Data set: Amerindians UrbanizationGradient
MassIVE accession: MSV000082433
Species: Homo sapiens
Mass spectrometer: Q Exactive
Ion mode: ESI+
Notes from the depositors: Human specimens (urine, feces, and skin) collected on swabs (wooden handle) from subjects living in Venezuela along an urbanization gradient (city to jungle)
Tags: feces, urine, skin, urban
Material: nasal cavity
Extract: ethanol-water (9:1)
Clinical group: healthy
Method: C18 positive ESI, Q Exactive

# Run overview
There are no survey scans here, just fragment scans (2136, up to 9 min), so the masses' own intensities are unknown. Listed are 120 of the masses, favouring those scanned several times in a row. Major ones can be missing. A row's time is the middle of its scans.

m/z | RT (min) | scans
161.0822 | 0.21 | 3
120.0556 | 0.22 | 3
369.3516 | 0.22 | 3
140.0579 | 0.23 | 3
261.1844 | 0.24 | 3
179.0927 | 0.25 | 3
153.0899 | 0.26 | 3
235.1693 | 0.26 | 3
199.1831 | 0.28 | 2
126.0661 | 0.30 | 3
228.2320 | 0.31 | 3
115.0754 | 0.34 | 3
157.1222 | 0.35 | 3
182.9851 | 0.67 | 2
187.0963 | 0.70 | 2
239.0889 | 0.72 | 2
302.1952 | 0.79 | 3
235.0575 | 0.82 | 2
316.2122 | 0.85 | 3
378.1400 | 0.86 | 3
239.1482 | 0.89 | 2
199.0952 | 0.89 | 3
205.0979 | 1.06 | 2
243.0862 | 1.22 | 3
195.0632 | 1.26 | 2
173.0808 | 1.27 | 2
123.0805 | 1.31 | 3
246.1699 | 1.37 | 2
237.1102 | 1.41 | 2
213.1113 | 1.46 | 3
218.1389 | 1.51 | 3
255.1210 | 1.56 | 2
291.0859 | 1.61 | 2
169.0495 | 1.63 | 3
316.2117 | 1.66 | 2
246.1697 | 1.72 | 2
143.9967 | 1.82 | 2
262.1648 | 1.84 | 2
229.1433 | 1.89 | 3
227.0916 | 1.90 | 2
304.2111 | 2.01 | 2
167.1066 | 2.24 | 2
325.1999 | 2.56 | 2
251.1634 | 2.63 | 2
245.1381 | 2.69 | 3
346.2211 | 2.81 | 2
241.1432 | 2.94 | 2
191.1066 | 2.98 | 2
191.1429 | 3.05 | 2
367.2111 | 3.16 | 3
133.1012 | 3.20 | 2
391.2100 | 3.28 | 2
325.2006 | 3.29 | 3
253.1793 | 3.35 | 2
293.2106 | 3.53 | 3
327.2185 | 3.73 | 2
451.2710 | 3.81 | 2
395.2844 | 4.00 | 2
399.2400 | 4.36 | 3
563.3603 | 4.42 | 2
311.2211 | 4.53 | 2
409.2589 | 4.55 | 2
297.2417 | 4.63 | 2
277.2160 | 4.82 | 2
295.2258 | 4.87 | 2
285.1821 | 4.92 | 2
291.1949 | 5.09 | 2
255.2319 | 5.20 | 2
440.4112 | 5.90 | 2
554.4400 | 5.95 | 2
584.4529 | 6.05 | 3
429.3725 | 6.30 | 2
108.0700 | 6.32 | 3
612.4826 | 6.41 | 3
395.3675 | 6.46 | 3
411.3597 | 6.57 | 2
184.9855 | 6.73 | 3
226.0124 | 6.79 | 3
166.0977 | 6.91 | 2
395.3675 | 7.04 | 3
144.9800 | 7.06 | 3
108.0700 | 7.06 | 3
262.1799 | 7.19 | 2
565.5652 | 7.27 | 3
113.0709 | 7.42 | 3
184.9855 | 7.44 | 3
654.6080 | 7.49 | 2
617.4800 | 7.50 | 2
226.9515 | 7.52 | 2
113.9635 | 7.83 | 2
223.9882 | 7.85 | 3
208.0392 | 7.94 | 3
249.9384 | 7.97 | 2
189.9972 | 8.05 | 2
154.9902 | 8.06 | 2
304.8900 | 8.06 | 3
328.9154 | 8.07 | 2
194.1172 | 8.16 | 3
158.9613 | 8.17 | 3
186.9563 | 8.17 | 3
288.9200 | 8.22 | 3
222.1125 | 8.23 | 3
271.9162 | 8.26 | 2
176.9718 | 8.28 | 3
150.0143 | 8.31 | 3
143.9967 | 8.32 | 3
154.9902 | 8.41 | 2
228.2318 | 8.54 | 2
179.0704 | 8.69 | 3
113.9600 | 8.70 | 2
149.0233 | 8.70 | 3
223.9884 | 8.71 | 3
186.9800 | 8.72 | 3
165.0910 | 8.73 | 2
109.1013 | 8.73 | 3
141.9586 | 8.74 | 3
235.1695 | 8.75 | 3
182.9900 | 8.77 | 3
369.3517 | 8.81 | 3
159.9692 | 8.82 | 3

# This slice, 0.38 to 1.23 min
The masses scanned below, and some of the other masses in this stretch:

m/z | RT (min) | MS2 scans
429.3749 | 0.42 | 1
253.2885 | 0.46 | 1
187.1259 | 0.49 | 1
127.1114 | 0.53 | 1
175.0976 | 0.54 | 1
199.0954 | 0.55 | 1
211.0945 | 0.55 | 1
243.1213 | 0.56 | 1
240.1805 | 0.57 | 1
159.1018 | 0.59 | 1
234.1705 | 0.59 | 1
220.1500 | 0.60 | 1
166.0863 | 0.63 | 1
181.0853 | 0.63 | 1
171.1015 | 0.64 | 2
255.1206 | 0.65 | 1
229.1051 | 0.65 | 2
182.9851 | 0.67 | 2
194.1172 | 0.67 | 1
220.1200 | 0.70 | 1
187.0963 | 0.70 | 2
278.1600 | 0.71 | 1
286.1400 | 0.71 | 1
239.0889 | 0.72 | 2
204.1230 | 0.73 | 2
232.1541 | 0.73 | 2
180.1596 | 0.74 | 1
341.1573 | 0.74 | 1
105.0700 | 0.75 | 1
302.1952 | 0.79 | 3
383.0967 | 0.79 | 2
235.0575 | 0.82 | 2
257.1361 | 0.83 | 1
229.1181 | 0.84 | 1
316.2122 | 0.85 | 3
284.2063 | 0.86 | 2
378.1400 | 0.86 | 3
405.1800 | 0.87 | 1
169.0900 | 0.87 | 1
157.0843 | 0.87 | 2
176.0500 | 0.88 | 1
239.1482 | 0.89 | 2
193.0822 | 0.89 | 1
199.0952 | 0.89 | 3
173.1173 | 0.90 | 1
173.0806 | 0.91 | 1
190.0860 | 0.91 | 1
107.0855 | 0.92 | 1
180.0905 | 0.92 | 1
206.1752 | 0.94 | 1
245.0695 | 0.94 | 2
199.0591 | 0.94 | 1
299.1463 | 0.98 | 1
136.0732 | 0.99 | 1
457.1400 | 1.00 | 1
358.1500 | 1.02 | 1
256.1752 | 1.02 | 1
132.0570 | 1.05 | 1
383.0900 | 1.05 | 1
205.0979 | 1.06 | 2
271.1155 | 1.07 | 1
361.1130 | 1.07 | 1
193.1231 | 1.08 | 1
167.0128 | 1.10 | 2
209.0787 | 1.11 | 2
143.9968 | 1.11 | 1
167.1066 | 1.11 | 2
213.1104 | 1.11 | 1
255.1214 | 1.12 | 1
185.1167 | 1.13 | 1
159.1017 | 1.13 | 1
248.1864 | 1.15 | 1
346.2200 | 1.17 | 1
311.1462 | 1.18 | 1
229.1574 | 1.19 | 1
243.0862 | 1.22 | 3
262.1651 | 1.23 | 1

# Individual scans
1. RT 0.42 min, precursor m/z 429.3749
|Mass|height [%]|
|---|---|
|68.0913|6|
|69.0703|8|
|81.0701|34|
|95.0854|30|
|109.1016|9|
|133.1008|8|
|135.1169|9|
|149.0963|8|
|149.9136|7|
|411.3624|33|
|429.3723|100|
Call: The ion is C29H49O2+. This scan alone may not settle the call. Estimated probability 0.94.
Candidates for C29H48O2 [M+H]+, with the chance of each:
  CCC(CCC(C)C1CCC2C3C(=O)C=C4CC(O)CCC4(C)C3CCC12C)C(C)C, p=0.24
  Stigmastane-3,6-dione, CCC(CCC(C)C1CCC2C3CC(=O)C4CC(=O)CCC4(C)C3CCC12C)C(C)C, p=0.12
  CCC(CCC(C)C1CCC2C3CC(=O)C4(O)CC=CCC4(C)C3CCC12C)C(C)C, p=0.09
  CCC(CCC(C)C1CCC2C3C(C=O)=C4CC(O)CCC4(C)C3CCC12C)C(C)C, p=0.06
  CCC(CCC(C)C1CCC2C3CCC4CC(=O)CCC4(C)C34OC4CC12C)C(C)C, p=0.05
  not listed, p=0.44
Peak formulas, by exact mass:
  429.3723: C29H49O2+ (precursor)
  411.3624: C29H47O+ loss of H2O
  149.0963: C10H13O+
  135.1169: C10H15+
  109.1016: C8H13+
  95.0854: C7H11+
  81.0701: C6H9+
  69.0703: C5H9+

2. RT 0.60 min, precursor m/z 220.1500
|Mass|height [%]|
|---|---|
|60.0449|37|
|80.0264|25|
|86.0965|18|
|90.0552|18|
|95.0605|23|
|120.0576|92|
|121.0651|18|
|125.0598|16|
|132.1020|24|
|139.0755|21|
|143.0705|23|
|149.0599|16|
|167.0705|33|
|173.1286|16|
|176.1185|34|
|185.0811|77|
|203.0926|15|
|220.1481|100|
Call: By mass alone: 60.0449 C2H6NO+.

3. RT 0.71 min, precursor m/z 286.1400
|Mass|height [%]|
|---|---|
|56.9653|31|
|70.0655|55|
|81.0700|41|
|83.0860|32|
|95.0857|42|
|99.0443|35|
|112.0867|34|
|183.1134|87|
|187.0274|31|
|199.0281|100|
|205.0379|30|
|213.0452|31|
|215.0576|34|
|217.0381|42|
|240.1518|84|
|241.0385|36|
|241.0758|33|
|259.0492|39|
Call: Ion formula probably C12H20N3O5+. This scan alone may not settle the call.

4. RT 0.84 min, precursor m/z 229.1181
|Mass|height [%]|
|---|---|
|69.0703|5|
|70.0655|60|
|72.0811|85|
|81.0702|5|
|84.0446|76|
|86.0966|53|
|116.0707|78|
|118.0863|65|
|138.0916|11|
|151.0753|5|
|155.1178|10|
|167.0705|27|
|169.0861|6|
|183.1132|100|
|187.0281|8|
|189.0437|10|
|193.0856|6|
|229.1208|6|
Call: C10H16N2O4, [M+H]+: Pyroglutamylvaline or an isomer (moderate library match). CC(C)C(NC(=O)C1CCC(=O)N1)C(=O)O.
Peak formulas, by exact mass:
  229.1208: C10H17N2O4+ (precursor)
  183.1132: C9H15N2O2+ loss of CH2O2
  155.1178: C8H15N2O+ loss of C2H2O3
  138.0916: C8H12NO+ loss of C2H5NO3
  118.0863: C5H12NO2+
  116.0707: C5H10NO2+
  86.0966: C5H12N+
  84.0446: C4H6NO+
  72.0811: C4H10N+
  70.0655: C4H8N+
  69.0703: C5H9+

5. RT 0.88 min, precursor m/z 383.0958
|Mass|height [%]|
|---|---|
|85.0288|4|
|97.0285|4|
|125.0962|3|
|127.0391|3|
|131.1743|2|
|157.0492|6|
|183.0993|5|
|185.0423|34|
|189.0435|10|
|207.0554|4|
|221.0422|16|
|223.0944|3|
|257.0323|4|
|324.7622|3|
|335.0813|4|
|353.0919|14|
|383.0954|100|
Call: Likely formula C15H20O10 ([M+Na]+, ion C15H20NaO10+). Estimated probability 0.87.
Peak formulas, by exact mass:
  383.0954: C15H20NaO10+ (precursor)
  223.0944: C10H16NaO4+
  221.0422: C9H10NaO5+
  185.0423: C6H10NaO5+
  183.0993: C8H16NaO3+
  157.0492: C7H9O4+
  127.0391: C6H7O3+
  97.0285: C5H5O2+
  85.0288: C4H5O2+

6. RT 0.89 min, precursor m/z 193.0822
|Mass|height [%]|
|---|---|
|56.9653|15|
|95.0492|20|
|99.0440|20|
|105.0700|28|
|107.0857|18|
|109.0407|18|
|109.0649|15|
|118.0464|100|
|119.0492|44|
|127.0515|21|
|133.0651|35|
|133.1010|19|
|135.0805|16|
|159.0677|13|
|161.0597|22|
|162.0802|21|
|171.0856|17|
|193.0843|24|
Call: By mass alone: 109.0649 C7H9O+, 107.0857 C8H11+, 99.0440 C5H7O2+, 95.0492 C6H7O+.

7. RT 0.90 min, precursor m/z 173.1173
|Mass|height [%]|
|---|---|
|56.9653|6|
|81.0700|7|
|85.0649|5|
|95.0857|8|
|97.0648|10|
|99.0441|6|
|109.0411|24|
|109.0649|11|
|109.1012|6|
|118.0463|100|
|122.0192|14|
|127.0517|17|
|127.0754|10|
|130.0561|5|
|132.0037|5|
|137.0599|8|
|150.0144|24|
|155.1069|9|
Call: Likely formula C9H16O3 ([M+H]+, ion C9H17O3+). Some main peaks are unassigned, so the spectrum may be mixed.

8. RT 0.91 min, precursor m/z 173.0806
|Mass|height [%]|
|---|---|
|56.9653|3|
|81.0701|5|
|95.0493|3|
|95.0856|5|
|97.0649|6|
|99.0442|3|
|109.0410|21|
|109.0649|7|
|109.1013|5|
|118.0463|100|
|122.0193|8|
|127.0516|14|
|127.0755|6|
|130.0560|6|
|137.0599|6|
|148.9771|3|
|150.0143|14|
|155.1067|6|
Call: The ion is C8H13O4+. This scan alone may not settle the call. Some main peaks are unassigned, so the spectrum may be mixed.

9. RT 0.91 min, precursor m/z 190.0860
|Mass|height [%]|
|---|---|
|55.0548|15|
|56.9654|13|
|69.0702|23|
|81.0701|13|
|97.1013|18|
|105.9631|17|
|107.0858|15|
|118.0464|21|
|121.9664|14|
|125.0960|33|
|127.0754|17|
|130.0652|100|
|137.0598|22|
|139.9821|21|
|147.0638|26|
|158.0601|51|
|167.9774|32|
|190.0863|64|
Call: The ion is C11H12NO2+. Estimated probability 0.97.
Peak formulas, by exact mass:
  190.0863: C11H12NO2+ (precursor)
  158.0601: C10H8NO+ loss of CH4O
  137.0598: C8H9O2+ loss of C3H3N
  130.0652: C9H8N+ loss of C2H4O2
  107.0858: C8H11+ loss of C3HNO2
  81.0701: C6H9+
  69.0702: C5H9+
  55.0548: C4H7+

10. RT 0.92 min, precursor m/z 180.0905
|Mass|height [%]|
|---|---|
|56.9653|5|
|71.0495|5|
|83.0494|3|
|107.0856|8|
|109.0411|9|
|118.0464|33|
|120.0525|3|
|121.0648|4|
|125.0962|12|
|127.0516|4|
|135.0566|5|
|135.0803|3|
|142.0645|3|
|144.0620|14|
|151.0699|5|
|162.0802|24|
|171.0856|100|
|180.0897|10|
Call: Precursor loses H2O to 162.0802. By mass alone: 107.0856 C8H11+.

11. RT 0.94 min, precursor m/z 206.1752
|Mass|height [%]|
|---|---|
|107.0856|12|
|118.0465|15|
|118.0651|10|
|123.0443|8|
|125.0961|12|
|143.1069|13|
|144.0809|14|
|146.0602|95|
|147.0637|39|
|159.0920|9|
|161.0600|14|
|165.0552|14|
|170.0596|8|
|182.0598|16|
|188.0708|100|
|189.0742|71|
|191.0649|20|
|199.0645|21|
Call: Ion formula probably C10H24NO3+. Some main peaks are unassigned, so the spectrum may be mixed.

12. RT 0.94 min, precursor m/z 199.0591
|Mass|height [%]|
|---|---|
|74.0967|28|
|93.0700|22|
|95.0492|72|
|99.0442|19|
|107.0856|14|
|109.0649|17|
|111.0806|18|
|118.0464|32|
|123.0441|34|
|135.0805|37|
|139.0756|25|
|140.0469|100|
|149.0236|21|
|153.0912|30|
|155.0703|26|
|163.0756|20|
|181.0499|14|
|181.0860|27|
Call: Likely formula C9H10O5 ([M+H]+, ion C9H11O5+). This scan alone may not settle the call. Estimated probability 0.71.
Candidates for C9H10O5 [M+H]+, with the chance of each:
  Syringic acid, COc1cc(C(=O)O)cc(OC)c1O, p=0.31
  3-Hydroxy-4,5-dimethoxybenzoic acid, COc1cc(C(=O)O)cc(O)c1OC, p=0.08
  not listed, p=0.61
Peak formulas, by exact mass:
  181.0499: C9H9O4+ loss of H2O
  155.0703: C8H11O3+ loss of CO2
  149.0236: C8H5O3+
  140.0469: C7H8O3+•
  123.0441: C7H7O2+ loss of C2H4O3
  111.0806: C7H11O+ loss of C2O4
  109.0649: C7H9O+ loss of C2H2O4
  99.0442: C5H7O2+
  95.0492: C6H7O+
  93.0700: C7H9+

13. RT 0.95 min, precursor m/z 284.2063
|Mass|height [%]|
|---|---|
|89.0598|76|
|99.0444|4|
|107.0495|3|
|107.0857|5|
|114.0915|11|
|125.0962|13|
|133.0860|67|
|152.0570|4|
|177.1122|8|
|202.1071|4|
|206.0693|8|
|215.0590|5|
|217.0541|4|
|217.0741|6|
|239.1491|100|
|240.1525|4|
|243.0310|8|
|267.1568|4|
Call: Likely formula C12H26O6 ([M+NH4]+, ion C12H30NO6+). Estimated probability 0.83.
Candidates for C12H26O6 [M+NH4]+, with the chance of each:
  3,6,9,12,15-Pentaoxaheptadecan-1-ol, CCOCCOCCOCCOCCOCCO, p=0.30
  not listed, p=0.70
Peak formulas, by exact mass:
  239.1491: C10H23O6+ loss of C2H7N
  107.0857: C8H11+
  99.0444: C5H7O2+
  89.0598: C4H9O2+

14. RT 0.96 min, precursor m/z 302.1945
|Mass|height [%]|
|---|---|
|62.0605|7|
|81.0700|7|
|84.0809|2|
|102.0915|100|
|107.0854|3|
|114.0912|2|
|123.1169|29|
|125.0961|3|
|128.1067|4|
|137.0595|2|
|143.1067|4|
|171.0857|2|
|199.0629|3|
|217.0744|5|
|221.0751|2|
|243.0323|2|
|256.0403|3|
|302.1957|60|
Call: [M+H]+ of C15H27NO5; best candidate, uncertain: CC1(C)CC(OC(=O)CCC(=O)O)CC(C)(C)N1CCO. Estimated probability 0.63.
Candidates for C15H27NO5 [M+H]+, with the chance of each:
  CC1(C)CC(OC(=O)CCC(=O)O)CC(C)(C)N1CCO, p=0.63
  CC1(C)CC(O)CC(C)(C)N1CCOC(=O)CCC(=O)O, p=0.05
  CCON1C(C)(C)CC(OC(=O)CCC(=O)O)CC1(C)C, p=0.04
  CC(O)N1C(C)(C)CC(OC(=O)CCC(=O)O)CC1(C)C, p=0.03
  not listed, p=0.25
Peak formulas, by exact mass:
  302.1957: C15H28NO5+ (precursor)
  123.1169: C9H15+
  102.0915: C5H12NO+
  81.0700: C6H9+
  62.0605: C2H8NO+

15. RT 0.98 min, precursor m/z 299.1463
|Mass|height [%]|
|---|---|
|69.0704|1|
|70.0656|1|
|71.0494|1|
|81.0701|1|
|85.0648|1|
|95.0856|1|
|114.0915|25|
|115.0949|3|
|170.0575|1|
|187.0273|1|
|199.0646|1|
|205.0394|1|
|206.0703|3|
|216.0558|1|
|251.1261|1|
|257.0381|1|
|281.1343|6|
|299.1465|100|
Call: Ion formula probably C13H24NaO6+. This scan alone may not settle the call.

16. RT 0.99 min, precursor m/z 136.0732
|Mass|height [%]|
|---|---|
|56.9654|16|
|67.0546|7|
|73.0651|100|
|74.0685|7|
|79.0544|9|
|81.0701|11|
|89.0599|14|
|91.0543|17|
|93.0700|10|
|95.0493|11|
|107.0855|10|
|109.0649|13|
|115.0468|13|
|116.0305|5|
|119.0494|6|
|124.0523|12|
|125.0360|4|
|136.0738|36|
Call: The ion is C6H11NNaO+. Another ion of the same compound would help confirm this. Estimated probability 0.98.
Peak formulas, by exact mass:
  136.0738: C6H11NNaO+ (precursor)
  95.0493: C6H7O+
  81.0701: C6H9+ loss of H2NNaO
  79.0544: C6H7+
  73.0651: C4H9O+ loss of C2H2NNa
  67.0546: C5H7+ loss of CH4NNaO

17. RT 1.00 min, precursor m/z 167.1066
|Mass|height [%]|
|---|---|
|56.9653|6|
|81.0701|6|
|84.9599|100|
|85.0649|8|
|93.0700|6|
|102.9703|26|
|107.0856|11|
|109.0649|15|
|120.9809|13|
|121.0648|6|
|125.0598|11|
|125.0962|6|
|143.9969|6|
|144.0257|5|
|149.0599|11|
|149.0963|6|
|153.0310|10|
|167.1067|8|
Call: Likely formula C10H14O2 ([M+H]+, ion C10H15O2+). Some main peaks are unassigned, so the spectrum may be mixed.

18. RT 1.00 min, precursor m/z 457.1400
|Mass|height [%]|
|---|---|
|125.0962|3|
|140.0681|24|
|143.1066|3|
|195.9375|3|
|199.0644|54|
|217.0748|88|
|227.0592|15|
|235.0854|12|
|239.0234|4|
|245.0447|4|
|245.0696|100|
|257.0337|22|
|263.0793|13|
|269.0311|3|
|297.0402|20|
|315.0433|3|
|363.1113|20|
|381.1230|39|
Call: Ranked ion formulas (unconfirmed): C21H26N2NaO6S+ 0.16.

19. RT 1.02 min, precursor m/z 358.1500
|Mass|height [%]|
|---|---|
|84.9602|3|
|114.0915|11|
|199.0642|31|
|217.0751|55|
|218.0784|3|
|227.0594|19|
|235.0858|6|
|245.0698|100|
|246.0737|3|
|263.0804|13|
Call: Ion formula probably C16H24NO8+. Another ion of the same compound would help confirm this.

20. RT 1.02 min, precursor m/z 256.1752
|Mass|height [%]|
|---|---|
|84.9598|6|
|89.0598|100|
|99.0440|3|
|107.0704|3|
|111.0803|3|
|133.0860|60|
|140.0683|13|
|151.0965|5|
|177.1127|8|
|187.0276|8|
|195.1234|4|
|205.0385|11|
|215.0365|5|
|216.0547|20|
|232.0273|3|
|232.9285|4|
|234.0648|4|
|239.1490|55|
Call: Likely pentaethylene glycol, OCCOCCOCCOCCOCCO (C10H22O6, [M+NH4]+). Estimated probability 0.87.
Candidates for C10H22O6 [M+NH4]+, with the chance of each:
  pentaethylene glycol, OCCOCCOCCOCCOCCO, p=0.87
  not listed, p=0.13
Peak formulas, by exact mass:
  239.1490: C10H23O6+ loss of NH3
  195.1234: C8H19O5+ (piece *OCCOCCOCCOCCO)
  177.1127: C8H17O4+ (piece *CCOCCOCCOCCO)
  151.0965: C6H15O4+ (piece *OCCOCCOCCO)
  89.0598: C4H9O2+ (piece *CCOCCO)

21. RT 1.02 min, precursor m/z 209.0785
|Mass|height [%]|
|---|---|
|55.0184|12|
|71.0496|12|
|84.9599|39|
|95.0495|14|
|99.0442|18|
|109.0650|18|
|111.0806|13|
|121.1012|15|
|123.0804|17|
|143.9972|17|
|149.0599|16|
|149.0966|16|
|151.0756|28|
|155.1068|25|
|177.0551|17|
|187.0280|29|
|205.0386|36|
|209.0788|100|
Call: By mass alone: 111.0806 C7H11O+, 109.0650 C7H9O+, 99.0442 C5H7O2+, 95.0495 C6H7O+, 71.0496 C4H7O+, 55.0184 C3H3O+.

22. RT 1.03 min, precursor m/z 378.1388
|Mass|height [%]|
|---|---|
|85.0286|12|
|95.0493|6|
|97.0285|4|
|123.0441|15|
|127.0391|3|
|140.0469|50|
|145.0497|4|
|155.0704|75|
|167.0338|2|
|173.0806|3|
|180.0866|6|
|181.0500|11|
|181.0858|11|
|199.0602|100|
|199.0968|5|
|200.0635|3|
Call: Appears at about the same time as scan 5, and together they fit one molecule, C15H20O10, as [M+Na]+ there and [M+NH4]+ here. Glucosyringic acid, COc1cc(C(=O)O)cc(OC)c1OC1OC(CO)C(O)C(O)C1O or a close isomer (C15H20O10, [M+NH4]+). Estimated probability 0.94. Likely class: Tannins.
Candidates for C15H20O10 [M+NH4]+, with the chance of each:
  Glucosyringic acid, COc1cc(C(=O)O)cc(OC)c1OC1OC(CO)C(O)C(O)C1O, p=0.40
  Benzoic acid + 1O, 2MeO, O-Hex, COc1cc(C(=O)OC2OC(CO)C(O)C(O)C2O)cc(OC)c1O, p=0.12
  not listed, p=0.48
Peak formulas, by exact mass:
  199.0968: C10H15O4+
  199.0602: C9H11O5+
  181.0858: C10H13O3+
  181.0500: C9H9O4+
  180.0866: C6H14NO5+
  155.0704: C8H11O3+
  140.0469: C7H8O3+•
  123.0441: C7H7O2+
  95.0493: C6H7O+
  85.0286: C4H5O2+

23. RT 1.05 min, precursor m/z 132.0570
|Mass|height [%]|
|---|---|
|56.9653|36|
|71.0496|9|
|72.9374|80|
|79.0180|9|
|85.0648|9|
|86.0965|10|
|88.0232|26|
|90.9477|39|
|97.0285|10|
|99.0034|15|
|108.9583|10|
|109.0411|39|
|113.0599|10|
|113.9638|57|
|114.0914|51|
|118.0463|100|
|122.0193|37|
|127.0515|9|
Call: By mass alone: 79.0180 C5H3O+, 71.0496 C4H7O+.

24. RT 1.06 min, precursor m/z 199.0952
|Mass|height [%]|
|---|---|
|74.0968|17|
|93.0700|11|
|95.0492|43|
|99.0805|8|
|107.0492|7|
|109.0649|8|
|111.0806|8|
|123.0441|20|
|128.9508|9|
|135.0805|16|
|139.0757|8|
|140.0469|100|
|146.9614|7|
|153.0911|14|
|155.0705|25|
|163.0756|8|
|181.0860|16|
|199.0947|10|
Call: Precursor loses H2O to 181.0860. By mass alone: 155.0705 C8H11O3+, 123.0441 C7H7O2+, 111.0806 C7H11O+, 109.0649 C7H9O+, 107.0492 C7H7O+, 99.0805 C6H11O+, 95.0492 C6H7O+, 93.0700 C7H9+.

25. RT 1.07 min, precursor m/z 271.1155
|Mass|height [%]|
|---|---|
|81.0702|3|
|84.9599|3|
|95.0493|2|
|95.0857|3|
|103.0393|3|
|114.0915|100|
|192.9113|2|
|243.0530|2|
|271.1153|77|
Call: Ion formula probably C11H20NaO6+. This scan alone may not settle the call.

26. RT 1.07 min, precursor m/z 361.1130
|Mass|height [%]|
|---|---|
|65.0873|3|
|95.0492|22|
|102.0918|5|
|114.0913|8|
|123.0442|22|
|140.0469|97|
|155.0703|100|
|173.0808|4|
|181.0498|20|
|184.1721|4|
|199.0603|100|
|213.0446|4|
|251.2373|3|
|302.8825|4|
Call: Likely formula C15H20O10 ([M+H]+, ion C15H21O10+). Estimated probability 0.99.
Candidates for C15H20O10 [M+H]+, with the chance of each:
  Benzoic acid + 1O, 2MeO, O-Hex, COc1cc(C(=O)OC2OC(CO)C(O)C(O)C2O)cc(OC)c1O, p=0.29
  Glucosyringic acid, COc1cc(C(=O)O)cc(OC)c1OC1OC(CO)C(O)C(O)C1O, p=0.13
  not listed, p=0.58
Peak formulas, by exact mass:
  199.0603: C9H11O5+
  181.0498: C9H9O4+
  155.0703: C8H11O3+
  140.0469: C7H8O3+•
  123.0442: C7H7O2+
  95.0492: C6H7O+

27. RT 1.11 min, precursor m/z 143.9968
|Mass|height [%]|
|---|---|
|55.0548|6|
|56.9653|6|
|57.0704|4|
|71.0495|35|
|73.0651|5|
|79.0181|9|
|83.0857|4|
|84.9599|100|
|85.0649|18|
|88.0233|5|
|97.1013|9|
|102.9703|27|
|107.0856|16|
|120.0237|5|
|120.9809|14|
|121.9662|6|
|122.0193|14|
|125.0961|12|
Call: Reads as calcium adduct ion (CaC3H6NO3+). Estimated probability 0.54.

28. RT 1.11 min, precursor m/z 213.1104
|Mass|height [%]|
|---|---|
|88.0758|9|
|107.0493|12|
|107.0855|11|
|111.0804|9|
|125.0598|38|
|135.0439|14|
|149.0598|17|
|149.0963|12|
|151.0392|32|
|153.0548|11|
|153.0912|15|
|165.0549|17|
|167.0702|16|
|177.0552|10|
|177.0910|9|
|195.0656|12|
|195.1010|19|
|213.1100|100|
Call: Precursor loses H2O to 195.1010. By mass alone: 153.0548 C8H9O3+, 125.0598 C7H9O2+, 107.0855 C8H11+, 107.0493 C7H7O+, 88.0758 C4H10NO+.

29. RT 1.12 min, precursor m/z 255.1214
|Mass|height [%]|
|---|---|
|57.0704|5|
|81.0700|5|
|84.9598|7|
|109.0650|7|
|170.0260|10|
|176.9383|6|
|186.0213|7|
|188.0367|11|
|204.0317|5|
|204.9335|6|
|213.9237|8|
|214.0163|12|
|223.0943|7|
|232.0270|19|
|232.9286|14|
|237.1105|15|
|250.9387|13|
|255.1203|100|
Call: Precursor loses H2O to 237.1105, CH4O to 223.0943. By mass alone: 109.0650 C7H9O+, 81.0700 C6H9+, 57.0704 C4H9+.

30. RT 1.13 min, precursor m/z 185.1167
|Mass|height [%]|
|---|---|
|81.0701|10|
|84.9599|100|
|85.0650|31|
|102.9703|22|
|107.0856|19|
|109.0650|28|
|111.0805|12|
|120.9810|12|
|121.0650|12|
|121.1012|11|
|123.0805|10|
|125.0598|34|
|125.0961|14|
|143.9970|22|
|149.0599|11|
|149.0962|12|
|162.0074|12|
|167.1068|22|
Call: Likely formula C10H16O3 ([M+H]+, ion C10H17O3+). Estimated probability 0.85.
Peak formulas, by exact mass:
  167.1068: C10H15O2+ loss of H2O
  149.0962: C10H13O+ loss of 2 H2O
  125.0598: C7H9O2+ loss of C3H8O
  121.0650: C8H9O+
  111.0805: C7H11O+ loss of C3H6O2
  109.0650: C7H9O+ loss of C3H8O2
  107.0856: C8H11+ loss of C2H6O3
  85.0650: C5H9O+
  81.0701: C6H9+

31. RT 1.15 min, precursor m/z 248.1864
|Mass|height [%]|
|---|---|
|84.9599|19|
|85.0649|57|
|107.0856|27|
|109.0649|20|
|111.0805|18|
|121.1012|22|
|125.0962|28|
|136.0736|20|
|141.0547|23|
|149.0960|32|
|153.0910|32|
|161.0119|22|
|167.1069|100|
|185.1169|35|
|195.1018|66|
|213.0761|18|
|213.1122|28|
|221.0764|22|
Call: Likely formula C12H22O4 ([M+NH4]+, ion C12H26NO4+). Estimated probability 0.85.
Peak formulas, by exact mass:
  185.1169: C10H17O3+
  167.1069: C10H15O2+
  153.0910: C9H13O2+
  149.0960: C10H13O+
  111.0805: C7H11O+
  109.0649: C7H9O+
  107.0856: C8H11+
  85.0649: C5H9O+

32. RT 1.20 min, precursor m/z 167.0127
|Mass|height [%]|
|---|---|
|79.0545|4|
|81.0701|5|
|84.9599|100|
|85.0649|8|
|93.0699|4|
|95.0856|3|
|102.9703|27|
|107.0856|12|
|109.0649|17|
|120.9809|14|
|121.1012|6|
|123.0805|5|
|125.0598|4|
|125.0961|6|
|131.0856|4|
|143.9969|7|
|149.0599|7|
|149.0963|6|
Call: Reads as calcium adduct ion (CaC5H7N2O2+). This scan alone may not settle the call. Estimated probability 0.87.

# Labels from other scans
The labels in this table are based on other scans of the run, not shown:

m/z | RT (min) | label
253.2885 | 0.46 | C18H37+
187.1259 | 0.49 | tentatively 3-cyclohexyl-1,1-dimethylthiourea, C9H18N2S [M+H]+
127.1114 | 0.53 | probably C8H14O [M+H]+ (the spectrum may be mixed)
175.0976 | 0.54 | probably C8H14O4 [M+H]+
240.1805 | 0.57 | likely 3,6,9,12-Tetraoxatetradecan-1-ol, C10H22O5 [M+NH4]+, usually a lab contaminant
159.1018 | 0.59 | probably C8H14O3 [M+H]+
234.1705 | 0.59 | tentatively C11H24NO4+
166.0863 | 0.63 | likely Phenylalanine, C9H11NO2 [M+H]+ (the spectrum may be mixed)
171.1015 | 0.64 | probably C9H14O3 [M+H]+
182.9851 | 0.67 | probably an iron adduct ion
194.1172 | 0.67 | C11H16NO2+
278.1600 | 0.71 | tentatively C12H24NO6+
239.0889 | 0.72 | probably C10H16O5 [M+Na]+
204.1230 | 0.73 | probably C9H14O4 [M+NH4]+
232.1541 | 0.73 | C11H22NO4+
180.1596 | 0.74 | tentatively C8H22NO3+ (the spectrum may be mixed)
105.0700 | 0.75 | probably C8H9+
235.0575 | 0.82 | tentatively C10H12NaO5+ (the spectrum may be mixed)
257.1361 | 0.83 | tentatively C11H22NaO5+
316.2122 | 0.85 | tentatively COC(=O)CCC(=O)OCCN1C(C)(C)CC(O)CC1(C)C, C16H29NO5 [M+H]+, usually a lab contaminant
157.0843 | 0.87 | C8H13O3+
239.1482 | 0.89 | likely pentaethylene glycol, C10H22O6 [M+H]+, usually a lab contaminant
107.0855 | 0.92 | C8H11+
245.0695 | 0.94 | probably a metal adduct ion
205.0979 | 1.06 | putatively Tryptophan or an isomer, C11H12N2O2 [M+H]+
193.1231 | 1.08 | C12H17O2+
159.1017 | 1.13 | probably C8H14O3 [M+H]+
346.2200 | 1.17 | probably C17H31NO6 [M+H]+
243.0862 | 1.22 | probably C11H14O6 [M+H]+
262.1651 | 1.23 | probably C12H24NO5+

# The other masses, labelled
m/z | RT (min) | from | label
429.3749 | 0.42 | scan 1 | probably C29H49O2+
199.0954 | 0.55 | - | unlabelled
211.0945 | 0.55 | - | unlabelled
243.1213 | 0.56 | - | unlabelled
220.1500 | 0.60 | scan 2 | unlabelled
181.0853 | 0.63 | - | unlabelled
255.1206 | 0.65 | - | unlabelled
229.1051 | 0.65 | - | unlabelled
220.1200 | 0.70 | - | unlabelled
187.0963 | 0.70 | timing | probably [M+H]+ of the molecule that gives 204.1230 (C9H14O4)
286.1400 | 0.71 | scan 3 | tentatively C12H20N3O5+
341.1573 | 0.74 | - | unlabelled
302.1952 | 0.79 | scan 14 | tentatively CC1(C)CC(OC(=O)CCC(=O)O)CC(C)(C)N1CCO, C15H27NO5 [M+H]+, usually a lab contaminant
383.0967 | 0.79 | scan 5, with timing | probably [M+Na]+ of the molecule that gives 378.1400 (Glucosyringic acid or an isomer)
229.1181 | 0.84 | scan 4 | tentatively Pyroglutamylvaline or an isomer, C10H16N2O4 [M+H]+
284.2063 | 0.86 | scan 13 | probably C12H26O6 [M+NH4]+
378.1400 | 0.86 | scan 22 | Glucosyringic acid or an isomer, C15H20O10 [M+NH4]+
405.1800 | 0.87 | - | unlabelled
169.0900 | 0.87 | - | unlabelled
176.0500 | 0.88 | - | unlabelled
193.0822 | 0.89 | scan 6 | unlabelled
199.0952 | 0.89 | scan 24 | unlabelled
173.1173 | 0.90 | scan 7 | probably C9H16O3 [M+H]+ (the spectrum may be mixed)
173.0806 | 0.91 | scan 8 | probably C8H13O4+ (the spectrum may be mixed)
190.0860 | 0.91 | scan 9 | C11H12NO2+
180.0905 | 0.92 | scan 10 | unlabelled
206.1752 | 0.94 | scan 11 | tentatively C10H24NO3+ (the spectrum may be mixed)
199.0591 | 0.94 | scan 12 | probably C9H10O5 [M+H]+
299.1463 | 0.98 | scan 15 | tentatively C13H24NaO6+
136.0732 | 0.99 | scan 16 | probably C6H11NNaO+
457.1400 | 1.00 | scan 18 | unlabelled
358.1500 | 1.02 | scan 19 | tentatively C16H24NO8+
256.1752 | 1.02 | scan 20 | likely pentaethylene glycol, C10H22O6 [M+NH4]+, usually a lab contaminant
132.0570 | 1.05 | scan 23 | unlabelled
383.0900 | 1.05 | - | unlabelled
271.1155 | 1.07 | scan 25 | tentatively C11H20NaO6+
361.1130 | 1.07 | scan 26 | probably C15H20O10 [M+H]+
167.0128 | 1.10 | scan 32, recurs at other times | probably a calcium adduct ion (perhaps background, or a peak's tail)
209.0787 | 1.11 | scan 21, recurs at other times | unlabelled (perhaps background, or a peak's tail)
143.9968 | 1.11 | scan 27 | probably a calcium adduct ion
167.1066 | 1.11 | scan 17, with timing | probably [M+H-H2O]+ of the molecule that gives 185.1167 (C10H16O3)
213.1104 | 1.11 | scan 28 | unlabelled
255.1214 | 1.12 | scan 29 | unlabelled
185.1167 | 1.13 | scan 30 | probably C10H16O3 [M+H]+
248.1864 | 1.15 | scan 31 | probably C12H22O4 [M+NH4]+
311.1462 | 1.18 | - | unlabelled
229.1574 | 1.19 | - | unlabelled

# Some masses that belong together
- At 0.73 min, 2 masses probably come from one molecule, C9H14O4: 204.1230 [M+NH4]+ and 187.0963 [M+H]+.
- At 0.86 min, 2 masses probably come from one molecule, Glucosyringic acid or an isomer (C15H20O10): 378.1400 [M+NH4]+ and 383.0967 [M+Na]+.
- At 1.13 min, 2 masses probably come from one molecule, C10H16O3: 185.1167 [M+H]+ and 167.1066 [M+H-H2O]+.